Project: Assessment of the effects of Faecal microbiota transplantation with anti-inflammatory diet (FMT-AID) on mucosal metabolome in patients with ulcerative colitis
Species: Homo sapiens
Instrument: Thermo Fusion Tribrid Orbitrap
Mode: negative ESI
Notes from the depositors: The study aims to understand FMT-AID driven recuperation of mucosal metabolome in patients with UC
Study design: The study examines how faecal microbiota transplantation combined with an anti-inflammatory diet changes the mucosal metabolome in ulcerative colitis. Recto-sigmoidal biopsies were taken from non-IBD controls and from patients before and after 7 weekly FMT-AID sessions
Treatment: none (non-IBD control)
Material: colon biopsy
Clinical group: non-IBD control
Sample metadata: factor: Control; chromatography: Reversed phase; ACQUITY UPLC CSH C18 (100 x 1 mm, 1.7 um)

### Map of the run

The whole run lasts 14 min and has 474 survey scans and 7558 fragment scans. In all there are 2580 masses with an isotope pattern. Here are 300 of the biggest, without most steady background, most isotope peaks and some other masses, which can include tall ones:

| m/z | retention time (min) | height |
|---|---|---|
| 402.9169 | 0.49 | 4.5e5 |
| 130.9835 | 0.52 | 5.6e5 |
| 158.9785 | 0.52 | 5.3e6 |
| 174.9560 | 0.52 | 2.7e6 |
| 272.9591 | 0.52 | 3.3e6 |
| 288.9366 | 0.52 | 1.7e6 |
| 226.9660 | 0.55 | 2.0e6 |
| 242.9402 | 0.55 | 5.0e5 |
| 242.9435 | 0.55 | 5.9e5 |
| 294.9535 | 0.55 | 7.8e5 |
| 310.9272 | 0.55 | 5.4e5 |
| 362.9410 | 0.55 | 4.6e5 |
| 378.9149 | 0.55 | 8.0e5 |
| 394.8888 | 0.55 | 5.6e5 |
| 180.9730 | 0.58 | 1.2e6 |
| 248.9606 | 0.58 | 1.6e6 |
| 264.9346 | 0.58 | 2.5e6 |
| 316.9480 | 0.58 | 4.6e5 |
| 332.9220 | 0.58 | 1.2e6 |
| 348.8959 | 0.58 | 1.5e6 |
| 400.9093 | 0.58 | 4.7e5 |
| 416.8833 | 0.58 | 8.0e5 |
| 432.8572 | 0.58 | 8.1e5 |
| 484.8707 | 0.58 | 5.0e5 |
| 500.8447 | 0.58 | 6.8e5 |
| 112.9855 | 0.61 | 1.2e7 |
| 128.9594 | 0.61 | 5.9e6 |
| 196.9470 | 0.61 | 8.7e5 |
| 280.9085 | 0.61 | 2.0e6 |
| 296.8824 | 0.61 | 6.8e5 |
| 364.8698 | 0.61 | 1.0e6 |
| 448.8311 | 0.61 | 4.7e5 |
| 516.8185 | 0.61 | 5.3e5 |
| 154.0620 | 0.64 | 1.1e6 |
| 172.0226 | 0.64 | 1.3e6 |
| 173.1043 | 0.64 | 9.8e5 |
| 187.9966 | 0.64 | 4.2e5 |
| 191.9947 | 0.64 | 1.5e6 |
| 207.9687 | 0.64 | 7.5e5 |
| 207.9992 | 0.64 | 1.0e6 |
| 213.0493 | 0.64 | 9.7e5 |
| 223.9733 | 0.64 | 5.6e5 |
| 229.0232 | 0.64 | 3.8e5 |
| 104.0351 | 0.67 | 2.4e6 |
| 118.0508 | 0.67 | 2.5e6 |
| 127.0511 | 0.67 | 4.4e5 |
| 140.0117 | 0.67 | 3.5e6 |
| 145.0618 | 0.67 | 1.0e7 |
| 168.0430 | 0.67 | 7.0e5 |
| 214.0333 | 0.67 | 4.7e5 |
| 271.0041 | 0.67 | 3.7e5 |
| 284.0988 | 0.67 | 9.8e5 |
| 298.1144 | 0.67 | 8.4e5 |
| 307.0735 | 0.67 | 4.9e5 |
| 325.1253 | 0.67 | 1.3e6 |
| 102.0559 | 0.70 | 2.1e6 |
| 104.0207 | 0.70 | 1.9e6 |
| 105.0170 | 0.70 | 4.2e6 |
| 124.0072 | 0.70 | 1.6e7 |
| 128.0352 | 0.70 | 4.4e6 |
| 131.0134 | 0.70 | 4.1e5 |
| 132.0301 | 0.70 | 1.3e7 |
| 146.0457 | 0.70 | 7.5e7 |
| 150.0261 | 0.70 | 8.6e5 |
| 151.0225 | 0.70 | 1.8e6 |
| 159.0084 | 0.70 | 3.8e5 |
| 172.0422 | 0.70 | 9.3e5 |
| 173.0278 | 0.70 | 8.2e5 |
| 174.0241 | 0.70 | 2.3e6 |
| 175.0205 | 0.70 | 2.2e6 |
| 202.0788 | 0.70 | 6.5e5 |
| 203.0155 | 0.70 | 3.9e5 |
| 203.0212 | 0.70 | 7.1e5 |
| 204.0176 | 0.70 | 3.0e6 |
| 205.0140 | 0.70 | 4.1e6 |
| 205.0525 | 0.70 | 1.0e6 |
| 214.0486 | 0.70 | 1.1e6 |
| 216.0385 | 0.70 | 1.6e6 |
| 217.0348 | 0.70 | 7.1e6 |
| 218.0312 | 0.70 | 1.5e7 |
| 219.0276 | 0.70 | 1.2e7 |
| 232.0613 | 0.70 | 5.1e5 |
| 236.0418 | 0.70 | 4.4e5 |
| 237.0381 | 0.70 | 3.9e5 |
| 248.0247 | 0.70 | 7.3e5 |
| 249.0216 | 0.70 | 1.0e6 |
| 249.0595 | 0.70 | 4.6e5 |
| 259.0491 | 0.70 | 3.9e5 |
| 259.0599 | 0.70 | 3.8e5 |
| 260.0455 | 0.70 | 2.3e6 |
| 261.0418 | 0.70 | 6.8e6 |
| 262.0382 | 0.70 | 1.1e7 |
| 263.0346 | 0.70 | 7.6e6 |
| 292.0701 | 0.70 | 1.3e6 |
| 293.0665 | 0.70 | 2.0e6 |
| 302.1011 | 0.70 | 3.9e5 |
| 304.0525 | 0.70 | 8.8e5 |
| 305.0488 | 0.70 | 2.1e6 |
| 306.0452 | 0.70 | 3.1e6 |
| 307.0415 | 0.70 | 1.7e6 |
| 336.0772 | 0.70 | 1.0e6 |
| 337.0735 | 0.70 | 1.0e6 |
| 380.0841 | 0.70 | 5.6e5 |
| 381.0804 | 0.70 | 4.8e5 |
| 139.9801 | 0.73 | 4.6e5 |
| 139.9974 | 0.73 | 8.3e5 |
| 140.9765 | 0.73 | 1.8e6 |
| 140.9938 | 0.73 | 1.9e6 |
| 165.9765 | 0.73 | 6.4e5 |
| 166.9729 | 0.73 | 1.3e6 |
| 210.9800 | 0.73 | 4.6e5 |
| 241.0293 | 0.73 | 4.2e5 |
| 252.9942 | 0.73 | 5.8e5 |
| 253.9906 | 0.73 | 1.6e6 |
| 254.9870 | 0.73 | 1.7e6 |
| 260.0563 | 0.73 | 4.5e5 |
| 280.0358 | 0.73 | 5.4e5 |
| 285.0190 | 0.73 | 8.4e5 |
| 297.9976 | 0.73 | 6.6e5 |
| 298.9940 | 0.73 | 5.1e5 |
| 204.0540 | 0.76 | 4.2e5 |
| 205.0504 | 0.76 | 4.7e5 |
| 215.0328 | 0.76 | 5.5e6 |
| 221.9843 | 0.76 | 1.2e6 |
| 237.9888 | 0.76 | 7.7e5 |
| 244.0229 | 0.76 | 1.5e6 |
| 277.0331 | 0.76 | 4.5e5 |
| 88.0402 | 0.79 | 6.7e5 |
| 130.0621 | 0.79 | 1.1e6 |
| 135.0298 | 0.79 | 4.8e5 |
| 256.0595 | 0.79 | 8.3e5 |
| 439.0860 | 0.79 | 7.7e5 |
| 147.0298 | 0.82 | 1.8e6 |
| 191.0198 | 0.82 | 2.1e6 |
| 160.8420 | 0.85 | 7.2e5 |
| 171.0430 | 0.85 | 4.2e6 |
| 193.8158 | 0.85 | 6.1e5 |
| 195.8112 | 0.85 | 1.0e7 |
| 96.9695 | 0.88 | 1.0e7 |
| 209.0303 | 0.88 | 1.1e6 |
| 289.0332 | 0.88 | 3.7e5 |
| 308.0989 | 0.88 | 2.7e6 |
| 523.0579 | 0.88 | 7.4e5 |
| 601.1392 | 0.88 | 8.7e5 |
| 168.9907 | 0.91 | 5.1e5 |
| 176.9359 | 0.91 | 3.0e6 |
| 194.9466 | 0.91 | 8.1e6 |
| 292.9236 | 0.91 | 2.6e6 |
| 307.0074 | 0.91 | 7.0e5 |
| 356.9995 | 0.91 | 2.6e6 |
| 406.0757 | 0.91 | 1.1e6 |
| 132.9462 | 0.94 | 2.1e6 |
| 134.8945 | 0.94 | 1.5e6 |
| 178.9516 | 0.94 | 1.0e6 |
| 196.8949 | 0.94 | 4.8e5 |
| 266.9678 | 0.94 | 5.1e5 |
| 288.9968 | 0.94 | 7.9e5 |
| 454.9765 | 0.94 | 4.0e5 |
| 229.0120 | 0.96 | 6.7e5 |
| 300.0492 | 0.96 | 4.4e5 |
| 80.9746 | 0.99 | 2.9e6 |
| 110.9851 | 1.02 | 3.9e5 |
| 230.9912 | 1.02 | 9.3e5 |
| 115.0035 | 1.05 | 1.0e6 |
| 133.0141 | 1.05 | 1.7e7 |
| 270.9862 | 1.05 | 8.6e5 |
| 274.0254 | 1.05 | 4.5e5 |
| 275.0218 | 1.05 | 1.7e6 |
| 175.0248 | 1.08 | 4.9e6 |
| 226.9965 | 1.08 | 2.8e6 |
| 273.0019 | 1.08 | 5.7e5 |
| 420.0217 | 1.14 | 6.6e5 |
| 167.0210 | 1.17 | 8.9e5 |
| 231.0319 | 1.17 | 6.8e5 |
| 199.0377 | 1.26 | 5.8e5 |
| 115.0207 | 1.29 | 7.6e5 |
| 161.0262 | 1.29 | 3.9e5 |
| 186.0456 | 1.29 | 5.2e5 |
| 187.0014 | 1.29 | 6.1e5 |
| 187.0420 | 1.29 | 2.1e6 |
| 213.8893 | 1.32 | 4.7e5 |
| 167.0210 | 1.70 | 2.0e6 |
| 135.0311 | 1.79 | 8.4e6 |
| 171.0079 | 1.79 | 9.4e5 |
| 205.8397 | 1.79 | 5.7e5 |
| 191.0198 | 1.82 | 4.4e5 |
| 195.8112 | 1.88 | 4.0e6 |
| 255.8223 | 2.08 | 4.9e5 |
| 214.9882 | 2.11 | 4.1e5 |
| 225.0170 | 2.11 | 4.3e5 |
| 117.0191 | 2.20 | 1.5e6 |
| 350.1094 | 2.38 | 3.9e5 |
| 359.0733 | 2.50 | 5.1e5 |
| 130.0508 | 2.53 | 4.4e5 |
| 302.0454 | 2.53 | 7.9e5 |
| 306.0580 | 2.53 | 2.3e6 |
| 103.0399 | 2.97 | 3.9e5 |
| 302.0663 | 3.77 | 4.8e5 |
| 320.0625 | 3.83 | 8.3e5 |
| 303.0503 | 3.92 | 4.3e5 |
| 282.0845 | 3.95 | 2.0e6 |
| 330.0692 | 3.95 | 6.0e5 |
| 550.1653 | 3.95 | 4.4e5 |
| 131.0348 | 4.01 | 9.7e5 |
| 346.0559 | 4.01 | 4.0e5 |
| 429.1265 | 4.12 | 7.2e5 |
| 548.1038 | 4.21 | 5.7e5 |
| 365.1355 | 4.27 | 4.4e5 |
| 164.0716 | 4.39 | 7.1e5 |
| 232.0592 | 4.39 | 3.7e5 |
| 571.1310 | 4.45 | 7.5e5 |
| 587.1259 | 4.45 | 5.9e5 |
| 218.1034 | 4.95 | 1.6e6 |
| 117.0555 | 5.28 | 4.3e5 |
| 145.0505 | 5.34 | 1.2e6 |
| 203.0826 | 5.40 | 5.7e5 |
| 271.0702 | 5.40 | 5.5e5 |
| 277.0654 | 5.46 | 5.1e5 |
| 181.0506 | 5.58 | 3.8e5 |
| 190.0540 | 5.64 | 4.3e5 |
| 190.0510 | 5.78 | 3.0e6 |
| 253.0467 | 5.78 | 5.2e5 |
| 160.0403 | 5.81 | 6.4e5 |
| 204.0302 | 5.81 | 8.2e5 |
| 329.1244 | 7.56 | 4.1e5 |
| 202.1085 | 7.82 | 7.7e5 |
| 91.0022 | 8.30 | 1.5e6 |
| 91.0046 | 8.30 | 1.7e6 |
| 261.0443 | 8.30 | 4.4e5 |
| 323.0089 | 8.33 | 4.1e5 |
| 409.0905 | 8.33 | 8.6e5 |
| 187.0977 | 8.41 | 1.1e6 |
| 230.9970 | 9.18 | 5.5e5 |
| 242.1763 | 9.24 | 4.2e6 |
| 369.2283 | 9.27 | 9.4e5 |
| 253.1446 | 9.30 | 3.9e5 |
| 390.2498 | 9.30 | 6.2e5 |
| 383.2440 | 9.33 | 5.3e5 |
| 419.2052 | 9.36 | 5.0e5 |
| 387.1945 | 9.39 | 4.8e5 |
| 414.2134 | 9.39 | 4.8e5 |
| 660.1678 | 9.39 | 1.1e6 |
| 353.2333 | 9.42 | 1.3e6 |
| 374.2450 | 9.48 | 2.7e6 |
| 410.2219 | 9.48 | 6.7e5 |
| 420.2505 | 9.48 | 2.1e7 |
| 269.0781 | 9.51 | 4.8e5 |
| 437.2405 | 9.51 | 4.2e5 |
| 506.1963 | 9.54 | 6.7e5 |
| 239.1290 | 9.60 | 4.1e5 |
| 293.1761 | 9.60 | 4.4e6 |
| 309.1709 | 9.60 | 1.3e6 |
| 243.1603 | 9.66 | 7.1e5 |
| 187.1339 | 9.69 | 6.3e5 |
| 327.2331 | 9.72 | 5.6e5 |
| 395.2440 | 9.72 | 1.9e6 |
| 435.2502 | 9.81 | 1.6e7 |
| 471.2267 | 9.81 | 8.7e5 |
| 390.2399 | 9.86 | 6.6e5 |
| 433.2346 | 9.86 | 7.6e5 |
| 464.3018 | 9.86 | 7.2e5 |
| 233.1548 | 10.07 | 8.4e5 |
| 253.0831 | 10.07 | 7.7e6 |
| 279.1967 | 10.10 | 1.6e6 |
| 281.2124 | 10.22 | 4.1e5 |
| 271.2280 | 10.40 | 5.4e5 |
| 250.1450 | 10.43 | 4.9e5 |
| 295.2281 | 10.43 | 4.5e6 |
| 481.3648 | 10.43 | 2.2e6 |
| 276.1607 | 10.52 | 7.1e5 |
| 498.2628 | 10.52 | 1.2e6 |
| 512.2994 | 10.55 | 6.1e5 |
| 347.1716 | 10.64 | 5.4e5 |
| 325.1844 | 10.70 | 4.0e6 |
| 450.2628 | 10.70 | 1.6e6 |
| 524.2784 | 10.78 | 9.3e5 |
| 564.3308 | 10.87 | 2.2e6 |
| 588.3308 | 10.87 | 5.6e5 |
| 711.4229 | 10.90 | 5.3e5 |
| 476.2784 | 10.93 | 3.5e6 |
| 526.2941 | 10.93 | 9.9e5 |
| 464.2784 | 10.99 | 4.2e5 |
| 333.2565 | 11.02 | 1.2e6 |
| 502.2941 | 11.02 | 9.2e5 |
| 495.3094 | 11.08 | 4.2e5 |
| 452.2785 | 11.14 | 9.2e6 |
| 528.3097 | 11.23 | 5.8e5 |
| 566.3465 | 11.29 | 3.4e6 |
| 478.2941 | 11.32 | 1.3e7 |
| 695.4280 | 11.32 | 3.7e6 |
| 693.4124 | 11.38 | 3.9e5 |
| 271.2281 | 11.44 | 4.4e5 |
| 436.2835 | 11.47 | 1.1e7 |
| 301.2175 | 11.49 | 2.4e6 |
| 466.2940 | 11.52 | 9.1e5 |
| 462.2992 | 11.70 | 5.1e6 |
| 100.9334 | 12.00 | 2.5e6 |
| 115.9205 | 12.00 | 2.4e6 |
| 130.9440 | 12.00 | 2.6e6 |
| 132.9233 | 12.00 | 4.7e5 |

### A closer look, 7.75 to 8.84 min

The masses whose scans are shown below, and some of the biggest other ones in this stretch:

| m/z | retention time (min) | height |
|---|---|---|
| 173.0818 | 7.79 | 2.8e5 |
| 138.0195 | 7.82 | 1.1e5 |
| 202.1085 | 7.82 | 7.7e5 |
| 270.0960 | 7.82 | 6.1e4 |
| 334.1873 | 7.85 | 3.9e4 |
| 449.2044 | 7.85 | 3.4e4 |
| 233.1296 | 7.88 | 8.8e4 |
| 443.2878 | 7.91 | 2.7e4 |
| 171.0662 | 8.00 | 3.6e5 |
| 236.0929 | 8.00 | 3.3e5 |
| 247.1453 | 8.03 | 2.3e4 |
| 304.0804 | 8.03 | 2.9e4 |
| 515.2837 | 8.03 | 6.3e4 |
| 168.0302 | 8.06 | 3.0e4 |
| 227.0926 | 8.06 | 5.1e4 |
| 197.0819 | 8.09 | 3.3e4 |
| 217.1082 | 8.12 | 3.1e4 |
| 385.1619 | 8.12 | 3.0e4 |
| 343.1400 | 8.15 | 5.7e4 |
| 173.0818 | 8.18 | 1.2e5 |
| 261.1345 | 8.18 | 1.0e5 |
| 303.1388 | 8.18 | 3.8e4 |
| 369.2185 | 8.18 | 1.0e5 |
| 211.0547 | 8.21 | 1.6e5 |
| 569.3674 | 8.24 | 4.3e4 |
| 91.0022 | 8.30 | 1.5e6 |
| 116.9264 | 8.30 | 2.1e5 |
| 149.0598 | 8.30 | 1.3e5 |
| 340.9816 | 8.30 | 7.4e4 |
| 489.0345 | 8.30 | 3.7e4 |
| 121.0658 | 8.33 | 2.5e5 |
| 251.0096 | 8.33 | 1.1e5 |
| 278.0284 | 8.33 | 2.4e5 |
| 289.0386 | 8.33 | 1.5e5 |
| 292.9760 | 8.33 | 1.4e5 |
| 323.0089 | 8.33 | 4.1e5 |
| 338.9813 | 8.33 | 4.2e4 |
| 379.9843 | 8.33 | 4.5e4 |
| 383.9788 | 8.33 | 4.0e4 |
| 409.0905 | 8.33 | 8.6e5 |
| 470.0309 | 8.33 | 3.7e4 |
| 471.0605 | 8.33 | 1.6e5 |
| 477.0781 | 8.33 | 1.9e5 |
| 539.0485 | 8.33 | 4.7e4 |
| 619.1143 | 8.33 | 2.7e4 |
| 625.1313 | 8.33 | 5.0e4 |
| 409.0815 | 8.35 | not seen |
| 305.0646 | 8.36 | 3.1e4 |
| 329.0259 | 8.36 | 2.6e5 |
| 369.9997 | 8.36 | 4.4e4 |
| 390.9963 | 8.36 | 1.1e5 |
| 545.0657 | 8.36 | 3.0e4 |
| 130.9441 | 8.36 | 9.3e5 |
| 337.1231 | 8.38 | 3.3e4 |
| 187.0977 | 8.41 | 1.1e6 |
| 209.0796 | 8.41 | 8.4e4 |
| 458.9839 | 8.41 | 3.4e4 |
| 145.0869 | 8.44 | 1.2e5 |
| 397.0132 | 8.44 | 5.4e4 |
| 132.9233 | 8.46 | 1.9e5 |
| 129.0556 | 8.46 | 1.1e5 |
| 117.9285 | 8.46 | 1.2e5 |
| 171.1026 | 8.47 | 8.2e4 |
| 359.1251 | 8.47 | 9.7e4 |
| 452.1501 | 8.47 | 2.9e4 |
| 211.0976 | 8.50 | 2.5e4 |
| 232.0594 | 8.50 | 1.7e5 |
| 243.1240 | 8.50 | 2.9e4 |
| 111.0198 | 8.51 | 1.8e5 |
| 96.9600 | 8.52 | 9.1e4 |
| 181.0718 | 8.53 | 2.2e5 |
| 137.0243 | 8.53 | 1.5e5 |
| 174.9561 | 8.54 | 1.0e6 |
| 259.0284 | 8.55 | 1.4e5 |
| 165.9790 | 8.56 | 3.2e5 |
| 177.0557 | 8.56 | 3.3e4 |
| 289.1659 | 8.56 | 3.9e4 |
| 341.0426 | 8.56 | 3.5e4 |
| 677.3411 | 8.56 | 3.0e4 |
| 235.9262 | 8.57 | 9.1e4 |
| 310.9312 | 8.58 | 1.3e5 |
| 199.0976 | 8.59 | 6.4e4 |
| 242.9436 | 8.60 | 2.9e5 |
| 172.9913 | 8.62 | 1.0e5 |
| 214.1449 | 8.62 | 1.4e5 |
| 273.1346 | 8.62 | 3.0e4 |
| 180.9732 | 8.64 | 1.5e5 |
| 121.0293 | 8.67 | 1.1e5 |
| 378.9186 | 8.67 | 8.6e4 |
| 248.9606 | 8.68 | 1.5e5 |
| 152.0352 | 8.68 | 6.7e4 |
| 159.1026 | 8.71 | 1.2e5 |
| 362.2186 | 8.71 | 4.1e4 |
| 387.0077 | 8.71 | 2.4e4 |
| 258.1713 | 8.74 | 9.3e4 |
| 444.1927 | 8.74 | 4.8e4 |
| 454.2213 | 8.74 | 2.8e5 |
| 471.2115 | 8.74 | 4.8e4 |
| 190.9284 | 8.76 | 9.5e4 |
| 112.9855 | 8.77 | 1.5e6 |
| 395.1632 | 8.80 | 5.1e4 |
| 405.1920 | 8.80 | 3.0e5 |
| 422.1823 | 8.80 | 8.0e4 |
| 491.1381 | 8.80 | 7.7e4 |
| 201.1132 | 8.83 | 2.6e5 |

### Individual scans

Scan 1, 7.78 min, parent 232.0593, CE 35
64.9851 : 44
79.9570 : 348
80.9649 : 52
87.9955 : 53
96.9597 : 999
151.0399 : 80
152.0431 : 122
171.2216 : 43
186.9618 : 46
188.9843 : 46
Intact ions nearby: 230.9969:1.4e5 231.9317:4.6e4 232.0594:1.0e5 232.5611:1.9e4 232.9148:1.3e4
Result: Likely inorganic or metal-containing ion. Estimated probability 0.80.

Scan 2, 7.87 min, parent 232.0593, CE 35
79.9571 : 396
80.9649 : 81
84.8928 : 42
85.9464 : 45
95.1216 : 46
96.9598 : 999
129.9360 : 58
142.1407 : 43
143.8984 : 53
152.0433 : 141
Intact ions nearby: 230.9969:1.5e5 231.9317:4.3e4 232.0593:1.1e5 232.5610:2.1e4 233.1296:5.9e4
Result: Likely inorganic or metal-containing ion. Estimated probability 0.80.

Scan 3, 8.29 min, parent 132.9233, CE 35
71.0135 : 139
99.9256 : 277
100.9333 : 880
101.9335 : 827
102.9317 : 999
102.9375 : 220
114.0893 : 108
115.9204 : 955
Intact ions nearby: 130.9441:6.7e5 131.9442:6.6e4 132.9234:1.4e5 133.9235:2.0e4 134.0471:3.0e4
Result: Likely inorganic or metal-containing ion. Estimated probability 0.80.

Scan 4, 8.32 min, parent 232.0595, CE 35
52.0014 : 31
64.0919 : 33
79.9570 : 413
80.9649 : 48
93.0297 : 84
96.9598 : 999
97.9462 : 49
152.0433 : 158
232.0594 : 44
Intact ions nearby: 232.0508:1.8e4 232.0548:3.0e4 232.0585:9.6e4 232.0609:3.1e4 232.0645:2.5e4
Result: Likely inorganic or metal-containing ion. Estimated probability 0.80. The spectrum may be mixed.

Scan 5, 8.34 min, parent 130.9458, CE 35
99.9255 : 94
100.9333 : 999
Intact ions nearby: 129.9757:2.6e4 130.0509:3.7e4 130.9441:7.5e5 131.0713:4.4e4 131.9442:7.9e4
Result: Likely inorganic or metal-containing ion. Estimated probability 0.65.

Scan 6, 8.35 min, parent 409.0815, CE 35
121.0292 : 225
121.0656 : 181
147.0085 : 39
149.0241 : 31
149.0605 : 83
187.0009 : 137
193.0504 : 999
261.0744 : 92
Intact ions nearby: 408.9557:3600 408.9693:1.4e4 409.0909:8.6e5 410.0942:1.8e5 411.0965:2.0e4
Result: Tentative formulas, best first: C15H23O9P2- 0.17. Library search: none.

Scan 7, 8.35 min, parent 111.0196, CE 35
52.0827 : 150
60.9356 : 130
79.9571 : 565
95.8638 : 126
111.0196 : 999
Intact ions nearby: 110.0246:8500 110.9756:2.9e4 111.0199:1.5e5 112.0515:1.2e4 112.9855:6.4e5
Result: Likely inorganic or metal-containing ion. Estimated probability 0.65.

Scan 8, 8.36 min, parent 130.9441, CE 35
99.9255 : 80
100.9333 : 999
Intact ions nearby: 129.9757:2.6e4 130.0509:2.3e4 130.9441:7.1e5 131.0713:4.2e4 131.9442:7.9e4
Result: Likely inorganic or metal-containing ion. Estimated probability 0.80.

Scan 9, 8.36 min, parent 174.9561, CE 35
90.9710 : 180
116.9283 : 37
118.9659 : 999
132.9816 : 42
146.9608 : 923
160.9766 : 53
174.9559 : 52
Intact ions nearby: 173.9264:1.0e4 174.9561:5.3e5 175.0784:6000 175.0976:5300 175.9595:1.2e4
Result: Reads as calcium adduct ion (CaC3H3O6-). Estimated probability 0.89.

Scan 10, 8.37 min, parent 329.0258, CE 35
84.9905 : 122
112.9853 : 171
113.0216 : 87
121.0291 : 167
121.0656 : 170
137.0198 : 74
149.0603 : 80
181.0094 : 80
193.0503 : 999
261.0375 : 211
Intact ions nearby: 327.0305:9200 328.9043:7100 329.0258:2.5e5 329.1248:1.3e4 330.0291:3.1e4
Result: Tentative formulas, best first: C11H9N2O10- 0.43. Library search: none.

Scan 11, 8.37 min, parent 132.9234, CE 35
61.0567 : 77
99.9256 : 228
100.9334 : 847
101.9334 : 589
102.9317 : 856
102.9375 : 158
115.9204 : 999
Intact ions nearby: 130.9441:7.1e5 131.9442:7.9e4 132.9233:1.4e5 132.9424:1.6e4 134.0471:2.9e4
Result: Likely inorganic or metal-containing ion. Estimated probability 0.80.

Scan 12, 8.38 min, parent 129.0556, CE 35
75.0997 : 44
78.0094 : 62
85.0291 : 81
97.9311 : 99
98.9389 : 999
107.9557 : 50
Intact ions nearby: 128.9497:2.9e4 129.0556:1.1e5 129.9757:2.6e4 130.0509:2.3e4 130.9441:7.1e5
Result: Tentative composition C6H9O3-. This scan alone may not settle the call. Some main peaks are unassigned, so the spectrum may be mixed.

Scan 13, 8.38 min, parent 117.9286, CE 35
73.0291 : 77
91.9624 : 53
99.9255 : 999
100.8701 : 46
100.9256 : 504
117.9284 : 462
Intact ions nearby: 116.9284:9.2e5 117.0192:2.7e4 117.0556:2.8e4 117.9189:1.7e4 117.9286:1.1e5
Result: Likely inorganic or metal-containing ion. Estimated probability 0.80.

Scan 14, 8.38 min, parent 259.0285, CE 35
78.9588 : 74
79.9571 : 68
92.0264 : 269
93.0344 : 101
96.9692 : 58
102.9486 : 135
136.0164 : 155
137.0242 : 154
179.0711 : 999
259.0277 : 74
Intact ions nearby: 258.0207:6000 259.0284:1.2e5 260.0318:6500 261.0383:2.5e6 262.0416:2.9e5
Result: [M-H]- of C10H12O6S, probably propyl 4-hydroxybenzoate sulfate, CCCOC(=O)c1ccc(OS(=O)(=O)O)cc1. Estimated probability 0.75. Likely class: Benzene and substituted derivatives.
Possible structures for C10H12O6S [M-H]- (probability):
  propyl 4-hydroxybenzoate sulfate, CCCOC(=O)c1ccc(OS(=O)(=O)O)cc1, p=0.75
  not listed, p=0.25
Fragment ions:
  259.0277 = precursor
  179.0711 = C10H11O3- loss of SO3
  137.0242 = C7H5O3- loss of C3H6O3S
  136.0164 = C7H4O3-•
  93.0344 = C6H5O- loss of C4H6O5S
  92.0264 = C6H4O-•

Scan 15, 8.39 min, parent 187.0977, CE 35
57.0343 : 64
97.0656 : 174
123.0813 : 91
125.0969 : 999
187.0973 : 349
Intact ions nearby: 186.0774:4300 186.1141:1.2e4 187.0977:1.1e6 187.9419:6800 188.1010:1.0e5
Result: [M-H]- of Azelaic acid (C9H16O4); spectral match. C(CCCCCC(=O)O)CC(=O)O Shorthand FA 9:1;O2. A positional isomer or stereoisomer could give the same spectrum. Compound class: Lipids and lipid-like molecules > Fatty Acyls.
Fragment ions:
  187.0973 = precursor
  125.0969 = C8H13O- loss of CH2O3
  123.0813 = C8H11O- loss of CH2O2 + H2O
  97.0656 = C6H9O- loss of C3H6O3
  57.0343 = C3H5O- loss of C6H10O3

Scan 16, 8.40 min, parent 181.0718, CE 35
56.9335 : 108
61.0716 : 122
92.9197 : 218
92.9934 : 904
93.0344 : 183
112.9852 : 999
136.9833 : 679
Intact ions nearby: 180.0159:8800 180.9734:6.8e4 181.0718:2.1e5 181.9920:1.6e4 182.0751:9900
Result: Tentative composition C6H13O6-. Some main peaks are unassigned, so the spectrum may be mixed.

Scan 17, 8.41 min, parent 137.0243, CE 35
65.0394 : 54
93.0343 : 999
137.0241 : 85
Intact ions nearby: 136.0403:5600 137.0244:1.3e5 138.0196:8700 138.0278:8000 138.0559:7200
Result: Composition C7H5O3-; not identified further. Estimated probability 0.99.
Fragment ions:
  137.0241 = precursor
  93.0343 = C6H5O- loss of CO2
  65.0394 = C5H5- loss of C2O3

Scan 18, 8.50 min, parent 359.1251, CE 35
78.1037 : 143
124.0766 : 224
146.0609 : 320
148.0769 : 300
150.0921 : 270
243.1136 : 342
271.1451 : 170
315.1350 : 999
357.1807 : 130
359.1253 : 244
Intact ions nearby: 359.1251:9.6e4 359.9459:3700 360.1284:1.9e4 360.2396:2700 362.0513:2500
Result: Likely formula C18H20N2O6 ([M-H]-, ion C18H19N2O6-). Estimated probability 0.95. Likely class: Tetrapyrroles and derivatives.
Possible structures for C18H20N2O6 [M-H]- (probability):
  CC1=C(CCC(=O)O)C(=Cc2[nH]c(C=O)c(C)c2CCC(=O)O)NC1=O (in silico), p=0.12
  not listed, p=0.88
Fragment ions:
  359.1253 = precursor
  315.1350 = C17H19N2O4- loss of CO2
  271.1451 = C16H19N2O2- loss of C2O4
  243.1136 = C14H15N2O2- loss of C4H4O4
  150.0921 = C9H12NO-
  148.0769 = C9H10NO-
  146.0609 = C9H8NO-
  124.0766 = C7H10NO-

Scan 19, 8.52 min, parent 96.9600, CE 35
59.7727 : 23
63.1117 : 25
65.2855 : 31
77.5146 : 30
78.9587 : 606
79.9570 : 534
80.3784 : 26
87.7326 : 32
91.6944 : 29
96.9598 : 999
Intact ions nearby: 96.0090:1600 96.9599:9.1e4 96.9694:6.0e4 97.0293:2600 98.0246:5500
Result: Composition HO4S-; not identified further. Possibly formed in the source.

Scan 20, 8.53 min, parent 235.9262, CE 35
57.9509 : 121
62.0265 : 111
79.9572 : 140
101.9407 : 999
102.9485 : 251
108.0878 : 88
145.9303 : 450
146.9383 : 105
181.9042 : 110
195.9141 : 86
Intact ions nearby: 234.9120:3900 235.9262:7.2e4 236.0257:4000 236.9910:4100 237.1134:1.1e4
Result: Likely inorganic or metal-containing ion. Estimated probability 0.80.

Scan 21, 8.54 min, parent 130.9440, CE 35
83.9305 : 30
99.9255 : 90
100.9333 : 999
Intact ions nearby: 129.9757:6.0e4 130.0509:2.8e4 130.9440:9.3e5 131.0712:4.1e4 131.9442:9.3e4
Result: Likely inorganic or metal-containing ion. Estimated probability 0.80.

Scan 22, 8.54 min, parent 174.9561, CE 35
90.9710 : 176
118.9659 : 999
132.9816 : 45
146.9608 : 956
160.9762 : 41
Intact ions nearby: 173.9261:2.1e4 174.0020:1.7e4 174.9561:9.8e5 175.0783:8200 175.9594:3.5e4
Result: Reads as calcium adduct ion (CaC3H3O6-). Estimated probability 0.89.

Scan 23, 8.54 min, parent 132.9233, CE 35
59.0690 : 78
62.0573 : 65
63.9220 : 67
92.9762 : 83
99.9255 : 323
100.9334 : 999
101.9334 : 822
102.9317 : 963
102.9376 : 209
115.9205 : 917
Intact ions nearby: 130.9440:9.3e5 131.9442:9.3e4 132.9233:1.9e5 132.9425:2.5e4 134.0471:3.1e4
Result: Likely inorganic or metal-containing ion. Estimated probability 0.80.

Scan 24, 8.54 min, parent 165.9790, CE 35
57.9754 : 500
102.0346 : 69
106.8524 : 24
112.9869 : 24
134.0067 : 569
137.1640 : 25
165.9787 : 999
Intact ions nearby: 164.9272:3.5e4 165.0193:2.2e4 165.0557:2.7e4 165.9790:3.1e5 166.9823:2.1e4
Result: [M-H]- of C7H5NS2, probably 2-Mercaptobenzothiazole, Sc1nc2ccccc2s1. Estimated probability 0.76. Likely class: Benzothiazoles.
Possible structures for C7H5NS2 [M-H]- (probability):
  2-Mercaptobenzothiazole, Sc1nc2ccccc2s1, p=0.76
  1,2-benzodithiol-3-imine, N=c1ssc2ccccc12, p=0.06
  not listed, p=0.18
Fragment ions:
  165.9787 = precursor
  134.0067 = C7H4NS- loss of S
  102.0346 = C7H4N- loss of S2
  57.9754 = CNS- loss of C6H4S

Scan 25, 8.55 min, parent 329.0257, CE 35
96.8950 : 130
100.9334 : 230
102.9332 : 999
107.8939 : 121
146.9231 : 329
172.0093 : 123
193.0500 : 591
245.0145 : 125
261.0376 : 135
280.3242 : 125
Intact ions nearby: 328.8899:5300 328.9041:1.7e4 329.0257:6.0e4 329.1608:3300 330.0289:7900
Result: Tentative composition C7H13F3O9P-. Another ion of the same compound would help confirm this. Some main peaks are unassigned, so the spectrum may be mixed.

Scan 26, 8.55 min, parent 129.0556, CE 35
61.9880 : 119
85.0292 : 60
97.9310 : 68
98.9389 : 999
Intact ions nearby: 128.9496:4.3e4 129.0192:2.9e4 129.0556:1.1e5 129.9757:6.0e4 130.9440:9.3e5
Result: Tentative composition C6H9O3-. This scan alone may not settle the call. Some main peaks are unassigned, so the spectrum may be mixed.

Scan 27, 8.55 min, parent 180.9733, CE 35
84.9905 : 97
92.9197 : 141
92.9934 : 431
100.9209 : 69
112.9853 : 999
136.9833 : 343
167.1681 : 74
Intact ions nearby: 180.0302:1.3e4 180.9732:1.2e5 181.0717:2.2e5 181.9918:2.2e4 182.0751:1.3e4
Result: Likely inorganic or metal-containing ion. Estimated probability 0.80. The spectrum may be mixed.

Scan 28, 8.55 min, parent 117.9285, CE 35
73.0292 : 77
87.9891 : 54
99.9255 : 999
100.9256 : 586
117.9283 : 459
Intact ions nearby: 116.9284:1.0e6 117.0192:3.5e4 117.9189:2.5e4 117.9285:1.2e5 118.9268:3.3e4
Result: Likely inorganic or metal-containing ion. Estimated probability 0.80.

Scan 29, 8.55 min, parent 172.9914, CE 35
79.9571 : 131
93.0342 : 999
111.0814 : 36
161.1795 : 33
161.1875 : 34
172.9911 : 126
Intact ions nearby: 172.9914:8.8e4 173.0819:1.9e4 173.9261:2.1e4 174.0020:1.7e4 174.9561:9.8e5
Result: [M-H]- of C6H6O4S; best candidate, uncertain: Phenylsulfate, O=S(=O)(O)Oc1ccccc1. Estimated probability 0.60. Likely class: Organic sulfuric acids and derivatives.
Possible structures for C6H6O4S [M-H]- (probability):
  Phenylsulfate, O=S(=O)(O)Oc1ccccc1, p=0.60
  not listed, p=0.40
Fragment ions:
  172.9911 = precursor
  93.0342 = C6H5O- loss of SO3

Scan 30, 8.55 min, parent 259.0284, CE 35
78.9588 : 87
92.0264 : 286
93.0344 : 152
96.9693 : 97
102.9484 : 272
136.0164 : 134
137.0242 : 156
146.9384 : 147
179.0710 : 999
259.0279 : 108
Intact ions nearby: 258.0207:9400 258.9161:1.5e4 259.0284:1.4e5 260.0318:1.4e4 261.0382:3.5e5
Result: Tentative composition C10H11O6S-. This spectrum alone may not be enough to confirm it. Estimated probability 0.59.
Possible structures for C10H12O6S [M-H]- (probability):
  propyl 4-hydroxybenzoate sulfate, CCCOC(=O)c1ccc(OS(=O)(=O)O)cc1, p=0.34
  not listed, p=0.66
Fragment ions:
  259.0279 = precursor
  179.0710 = C10H11O3- loss of SO3
  137.0242 = C7H5O3- loss of C3H6O3S
  136.0164 = C7H4O3-•
  93.0344 = C6H5O- loss of C4H6O5S
  92.0264 = C6H4O-•

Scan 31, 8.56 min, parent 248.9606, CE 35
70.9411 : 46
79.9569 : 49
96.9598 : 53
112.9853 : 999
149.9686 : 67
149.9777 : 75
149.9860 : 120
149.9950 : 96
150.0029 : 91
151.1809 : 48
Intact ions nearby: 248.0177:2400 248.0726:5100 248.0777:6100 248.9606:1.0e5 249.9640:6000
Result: Likely inorganic or metal-containing ion. Estimated probability 0.80.

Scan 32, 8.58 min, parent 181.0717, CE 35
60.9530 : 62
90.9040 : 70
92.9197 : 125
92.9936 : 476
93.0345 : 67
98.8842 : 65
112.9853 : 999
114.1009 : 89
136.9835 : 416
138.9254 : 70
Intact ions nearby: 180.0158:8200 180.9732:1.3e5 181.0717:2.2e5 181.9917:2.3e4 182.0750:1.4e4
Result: Tentative composition C6H13O6-. Some main peaks are unassigned, so the spectrum may be mixed.

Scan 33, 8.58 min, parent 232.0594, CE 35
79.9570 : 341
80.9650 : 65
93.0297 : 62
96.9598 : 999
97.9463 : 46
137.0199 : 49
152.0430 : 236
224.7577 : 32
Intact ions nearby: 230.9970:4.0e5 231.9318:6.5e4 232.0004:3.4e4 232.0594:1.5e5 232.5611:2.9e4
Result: Likely inorganic or metal-containing ion. This scan alone may not settle the call. Estimated probability 0.78.

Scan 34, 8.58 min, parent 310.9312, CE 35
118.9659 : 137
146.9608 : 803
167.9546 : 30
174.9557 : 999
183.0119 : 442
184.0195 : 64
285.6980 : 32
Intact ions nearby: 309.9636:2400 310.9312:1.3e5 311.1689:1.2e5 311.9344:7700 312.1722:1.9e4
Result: Likely inorganic or metal-containing ion. Estimated probability 0.80. The spectrum may be mixed.

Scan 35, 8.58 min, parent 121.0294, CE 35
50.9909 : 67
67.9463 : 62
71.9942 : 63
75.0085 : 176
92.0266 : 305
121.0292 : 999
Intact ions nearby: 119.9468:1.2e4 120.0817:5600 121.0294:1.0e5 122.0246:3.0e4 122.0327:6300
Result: Tentative composition C7H5O2-.

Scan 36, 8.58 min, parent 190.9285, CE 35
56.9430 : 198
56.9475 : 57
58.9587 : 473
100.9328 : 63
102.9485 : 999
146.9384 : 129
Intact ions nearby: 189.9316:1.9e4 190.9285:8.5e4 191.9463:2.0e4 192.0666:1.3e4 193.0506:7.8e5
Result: Likely inorganic or metal-containing ion. Estimated probability 0.80.

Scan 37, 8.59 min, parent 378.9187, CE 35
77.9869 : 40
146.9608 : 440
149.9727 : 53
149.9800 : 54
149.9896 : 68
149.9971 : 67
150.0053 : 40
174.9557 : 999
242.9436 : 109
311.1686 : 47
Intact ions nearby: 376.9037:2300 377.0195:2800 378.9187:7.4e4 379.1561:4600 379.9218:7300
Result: Likely inorganic or metal-containing ion. Estimated probability 0.80.

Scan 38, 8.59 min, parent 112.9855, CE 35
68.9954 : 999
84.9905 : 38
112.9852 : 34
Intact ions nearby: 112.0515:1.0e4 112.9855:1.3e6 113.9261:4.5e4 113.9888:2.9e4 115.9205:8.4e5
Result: [M-H]- of C2HF3O2, probably Trifluoroacetic acid, O=C(O)C(F)(F)F. Estimated probability 0.81. Likely class: Carboxylic acids and derivatives.
Possible structures for C2HF3O2 [M-H]- (probability):
  Trifluoroacetic acid, O=C(O)C(F)(F)F, p=0.81
  not listed, p=0.19
Fragment ions:
  112.9852 = precursor
  68.9954 = CF3- loss of CO2

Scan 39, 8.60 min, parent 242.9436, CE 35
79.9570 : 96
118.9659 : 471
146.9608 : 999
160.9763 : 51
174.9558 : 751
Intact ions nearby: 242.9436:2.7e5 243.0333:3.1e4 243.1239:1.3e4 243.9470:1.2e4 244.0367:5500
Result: Likely inorganic or metal-containing ion. This scan alone may not settle the call. Estimated probability 0.78.

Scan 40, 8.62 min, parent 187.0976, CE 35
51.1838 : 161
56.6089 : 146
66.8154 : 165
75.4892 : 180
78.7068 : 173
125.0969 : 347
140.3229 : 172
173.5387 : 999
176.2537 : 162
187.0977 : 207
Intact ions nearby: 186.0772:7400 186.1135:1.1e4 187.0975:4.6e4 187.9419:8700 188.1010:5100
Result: Composition C9H15O4-; not identified further. This scan alone may not settle the call. Some main peaks are unassigned, so the spectrum may be mixed.

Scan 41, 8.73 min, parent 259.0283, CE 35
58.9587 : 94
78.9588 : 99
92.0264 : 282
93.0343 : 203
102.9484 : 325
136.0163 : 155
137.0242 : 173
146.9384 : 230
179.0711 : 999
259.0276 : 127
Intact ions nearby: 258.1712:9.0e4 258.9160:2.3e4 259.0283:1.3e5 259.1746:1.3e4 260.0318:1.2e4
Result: Tentative composition C10H11O6S-. This spectrum alone may not be enough to confirm it. Estimated probability 0.63.
Possible structures for C10H12O6S [M-H]- (probability):
  propyl 4-hydroxybenzoate sulfate, CCCOC(=O)c1ccc(OS(=O)(=O)O)cc1, p=0.34
  not listed, p=0.66
Fragment ions:
  259.0276 = precursor
  179.0711 = C10H11O3- loss of SO3
  137.0242 = C7H5O3- loss of C3H6O3S
  136.0163 = C7H4O3-•
  93.0343 = C6H5O- loss of C4H6O5S
  92.0264 = C6H4O-•

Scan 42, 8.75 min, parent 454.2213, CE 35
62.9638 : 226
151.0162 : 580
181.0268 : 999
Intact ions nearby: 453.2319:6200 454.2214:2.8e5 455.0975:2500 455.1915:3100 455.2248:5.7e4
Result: Formula C19H38NO9P ([M-H]-), rings plus double bonds: 2. No structure assigned.
Fragment ions:
  181.0268 = C5H10O5P-
  151.0162 = C4H8O4P-

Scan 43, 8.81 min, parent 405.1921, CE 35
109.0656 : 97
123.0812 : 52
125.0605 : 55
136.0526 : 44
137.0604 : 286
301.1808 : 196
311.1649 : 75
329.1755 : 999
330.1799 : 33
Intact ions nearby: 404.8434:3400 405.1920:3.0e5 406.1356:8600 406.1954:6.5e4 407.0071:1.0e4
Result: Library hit: Cortisone; C21H28O5; [M+HCOO]-; CC12CCC(=O)C=C1CCC1C2C(=O)CC2(C)C1CCC2(O)C(=O)CO. A positional isomer or stereoisomer could give the same spectrum. Compound class: Lipids and lipid-like molecules / Steroids and steroid derivatives.
Fragment ions:
  329.1755 = C20H25O4- loss of C2H4O3
  311.1649 = C20H23O3- loss of C2H6O4
  301.1808 = C19H25O3- loss of C3H4O4
  137.0604 = C8H9O2-
  125.0605 = C7H9O2-
  123.0812 = C8H11O-
  109.0656 = C7H9O-

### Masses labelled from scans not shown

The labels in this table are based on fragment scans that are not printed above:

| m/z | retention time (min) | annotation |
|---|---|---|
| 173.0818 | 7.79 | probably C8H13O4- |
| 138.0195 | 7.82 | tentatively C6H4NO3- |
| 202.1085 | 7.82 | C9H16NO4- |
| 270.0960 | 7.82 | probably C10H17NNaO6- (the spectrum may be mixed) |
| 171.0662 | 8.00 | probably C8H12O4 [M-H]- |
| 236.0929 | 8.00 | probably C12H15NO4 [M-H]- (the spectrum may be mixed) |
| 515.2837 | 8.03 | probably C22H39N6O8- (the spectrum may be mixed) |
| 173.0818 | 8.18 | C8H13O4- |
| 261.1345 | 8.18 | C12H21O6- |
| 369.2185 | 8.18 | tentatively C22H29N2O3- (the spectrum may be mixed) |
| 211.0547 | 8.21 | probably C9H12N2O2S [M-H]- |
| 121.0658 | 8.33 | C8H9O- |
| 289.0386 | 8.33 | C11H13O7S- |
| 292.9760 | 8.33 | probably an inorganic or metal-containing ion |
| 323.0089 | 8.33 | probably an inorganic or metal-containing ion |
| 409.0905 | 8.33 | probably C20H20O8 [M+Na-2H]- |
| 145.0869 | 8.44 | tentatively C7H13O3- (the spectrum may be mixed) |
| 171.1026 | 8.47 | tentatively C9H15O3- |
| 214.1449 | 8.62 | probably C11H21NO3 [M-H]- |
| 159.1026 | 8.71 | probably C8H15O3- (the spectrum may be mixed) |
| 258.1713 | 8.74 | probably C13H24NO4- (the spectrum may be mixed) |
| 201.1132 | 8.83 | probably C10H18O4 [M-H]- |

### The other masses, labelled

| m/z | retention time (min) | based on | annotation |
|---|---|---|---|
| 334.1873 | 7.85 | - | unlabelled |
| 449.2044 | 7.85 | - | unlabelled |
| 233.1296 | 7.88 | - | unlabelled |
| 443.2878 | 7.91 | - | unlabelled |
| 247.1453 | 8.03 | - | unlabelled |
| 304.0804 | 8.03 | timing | probably [M-H+HCOONa]- of the molecule that gives 236.0929 (C12H15NO4) |
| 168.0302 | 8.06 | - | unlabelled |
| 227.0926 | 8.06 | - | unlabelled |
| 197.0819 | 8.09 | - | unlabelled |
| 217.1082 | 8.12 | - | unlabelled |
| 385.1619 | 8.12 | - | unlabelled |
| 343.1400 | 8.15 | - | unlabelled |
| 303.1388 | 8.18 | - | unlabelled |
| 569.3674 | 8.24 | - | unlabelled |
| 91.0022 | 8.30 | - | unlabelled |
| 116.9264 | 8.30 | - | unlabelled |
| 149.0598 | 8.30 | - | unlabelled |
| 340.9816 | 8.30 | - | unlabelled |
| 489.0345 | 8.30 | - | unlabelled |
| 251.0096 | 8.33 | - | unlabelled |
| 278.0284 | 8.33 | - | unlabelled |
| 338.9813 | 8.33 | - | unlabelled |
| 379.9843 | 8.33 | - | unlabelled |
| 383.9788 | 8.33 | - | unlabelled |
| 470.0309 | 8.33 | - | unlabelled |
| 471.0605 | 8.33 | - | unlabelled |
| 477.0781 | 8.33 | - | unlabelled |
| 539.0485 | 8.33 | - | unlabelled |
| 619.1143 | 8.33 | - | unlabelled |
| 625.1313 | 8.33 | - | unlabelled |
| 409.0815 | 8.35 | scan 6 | unlabelled |
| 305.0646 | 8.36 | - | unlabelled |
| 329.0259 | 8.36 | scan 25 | tentatively C7H13F3O9P- (the spectrum may be mixed) |
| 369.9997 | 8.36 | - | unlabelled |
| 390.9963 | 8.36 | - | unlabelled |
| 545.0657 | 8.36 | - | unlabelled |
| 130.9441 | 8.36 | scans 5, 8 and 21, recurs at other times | probably an inorganic or metal-containing ion (perhaps background, or a peak's tail) |
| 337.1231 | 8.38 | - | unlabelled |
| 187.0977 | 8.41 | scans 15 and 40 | putatively Azelaic acid, C9H16O4 [M-H]- |
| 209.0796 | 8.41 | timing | probably [M+Na-2H]- of the molecule that gives 187.0977 (putatively Azelaic acid) |
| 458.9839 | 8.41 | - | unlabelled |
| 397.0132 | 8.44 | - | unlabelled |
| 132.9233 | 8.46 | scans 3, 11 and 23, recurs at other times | probably an inorganic or metal-containing ion (perhaps background, or a peak's tail) |
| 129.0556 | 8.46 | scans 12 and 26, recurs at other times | tentatively C6H9O3- (the spectrum may be mixed) (perhaps background, or a peak's tail) |
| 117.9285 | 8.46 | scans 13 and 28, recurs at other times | probably an inorganic or metal-containing ion (perhaps background, or a peak's tail) |
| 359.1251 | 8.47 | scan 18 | probably C18H20N2O6 [M-H]- |
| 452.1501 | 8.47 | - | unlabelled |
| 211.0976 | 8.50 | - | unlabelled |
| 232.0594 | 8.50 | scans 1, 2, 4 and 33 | probably an inorganic or metal-containing ion |
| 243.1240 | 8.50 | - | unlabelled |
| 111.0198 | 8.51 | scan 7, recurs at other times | probably an inorganic or metal-containing ion (perhaps background, or a peak's tail) |
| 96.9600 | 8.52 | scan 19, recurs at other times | probably HO4S- (perhaps background, or a peak's tail) |
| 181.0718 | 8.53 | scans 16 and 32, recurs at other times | tentatively C6H13O6- (the spectrum may be mixed) (perhaps background, or a peak's tail) |
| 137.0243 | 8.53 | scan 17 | C7H5O3- |
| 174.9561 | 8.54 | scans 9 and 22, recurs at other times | probably a calcium adduct ion (perhaps background, or a peak's tail) |
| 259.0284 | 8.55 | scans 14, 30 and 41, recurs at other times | likely propyl 4-hydroxybenzoate sulfate, C10H12O6S [M-H]- (perhaps background, or a peak's tail) |
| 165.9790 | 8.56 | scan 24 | likely 2-Mercaptobenzothiazole, C7H5NS2 [M-H]-, usually a lab contaminant |
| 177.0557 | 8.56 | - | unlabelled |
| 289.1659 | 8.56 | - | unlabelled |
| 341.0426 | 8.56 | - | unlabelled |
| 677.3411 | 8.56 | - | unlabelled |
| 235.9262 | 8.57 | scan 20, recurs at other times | probably an inorganic or metal-containing ion (perhaps background, or a peak's tail) |
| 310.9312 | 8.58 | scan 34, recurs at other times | probably an inorganic or metal-containing ion (perhaps background, or a peak's tail) |
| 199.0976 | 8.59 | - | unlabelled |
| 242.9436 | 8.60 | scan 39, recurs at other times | probably an inorganic or metal-containing ion (perhaps background, or a peak's tail) |
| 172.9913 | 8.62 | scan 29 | tentatively Phenylsulfate, C6H6O4S [M-H]- |
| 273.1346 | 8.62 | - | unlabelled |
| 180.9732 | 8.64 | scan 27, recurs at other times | probably an inorganic or metal-containing ion (perhaps background, or a peak's tail) |
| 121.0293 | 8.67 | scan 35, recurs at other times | tentatively C7H5O2- (perhaps background, or a peak's tail) |
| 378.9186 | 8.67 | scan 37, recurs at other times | probably an inorganic or metal-containing ion (perhaps background, or a peak's tail) |
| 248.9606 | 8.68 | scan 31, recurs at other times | probably an inorganic or metal-containing ion (perhaps background, or a peak's tail) |
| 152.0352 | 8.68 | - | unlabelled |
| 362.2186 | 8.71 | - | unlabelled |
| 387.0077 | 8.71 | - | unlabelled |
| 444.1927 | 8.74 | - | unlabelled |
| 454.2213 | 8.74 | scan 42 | probably C19H38NO9P [M-H]- |
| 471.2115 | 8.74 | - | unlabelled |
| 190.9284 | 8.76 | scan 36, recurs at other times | probably an inorganic or metal-containing ion (perhaps background, or a peak's tail) |
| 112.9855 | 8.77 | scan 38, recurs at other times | likely Trifluoroacetic acid, C2HF3O2 [M-H]-, usually a lab contaminant (perhaps background, or a peak's tail) |
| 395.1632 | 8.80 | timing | probably [M+Cl]- of the molecule that gives 405.1920 (putatively Cortisone) |
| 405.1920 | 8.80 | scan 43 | putatively Cortisone, C21H28O5 [M+HCOO]- |
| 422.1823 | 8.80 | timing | probably [M+NO3]- of the molecule that gives 405.1920 (putatively Cortisone) |
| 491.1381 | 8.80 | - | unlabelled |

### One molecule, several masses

- At 8.00 min, 2 masses probably come from one molecule, C12H15NO4: 236.0929 [M-H]- and 304.0804 [M-H+HCOONa]-.
- At 8.41 min, 2 masses probably come from one molecule, putatively Azelaic acid (C9H16O4): 187.0977 [M-H]- and 209.0796 [M+Na-2H]-.
- At 8.80 min, 3 masses probably come from one molecule, putatively Cortisone (C21H28O5): 405.1920 [M+HCOO]-, 395.1632 [M+Cl]- and 422.1823 [M+NO3]-.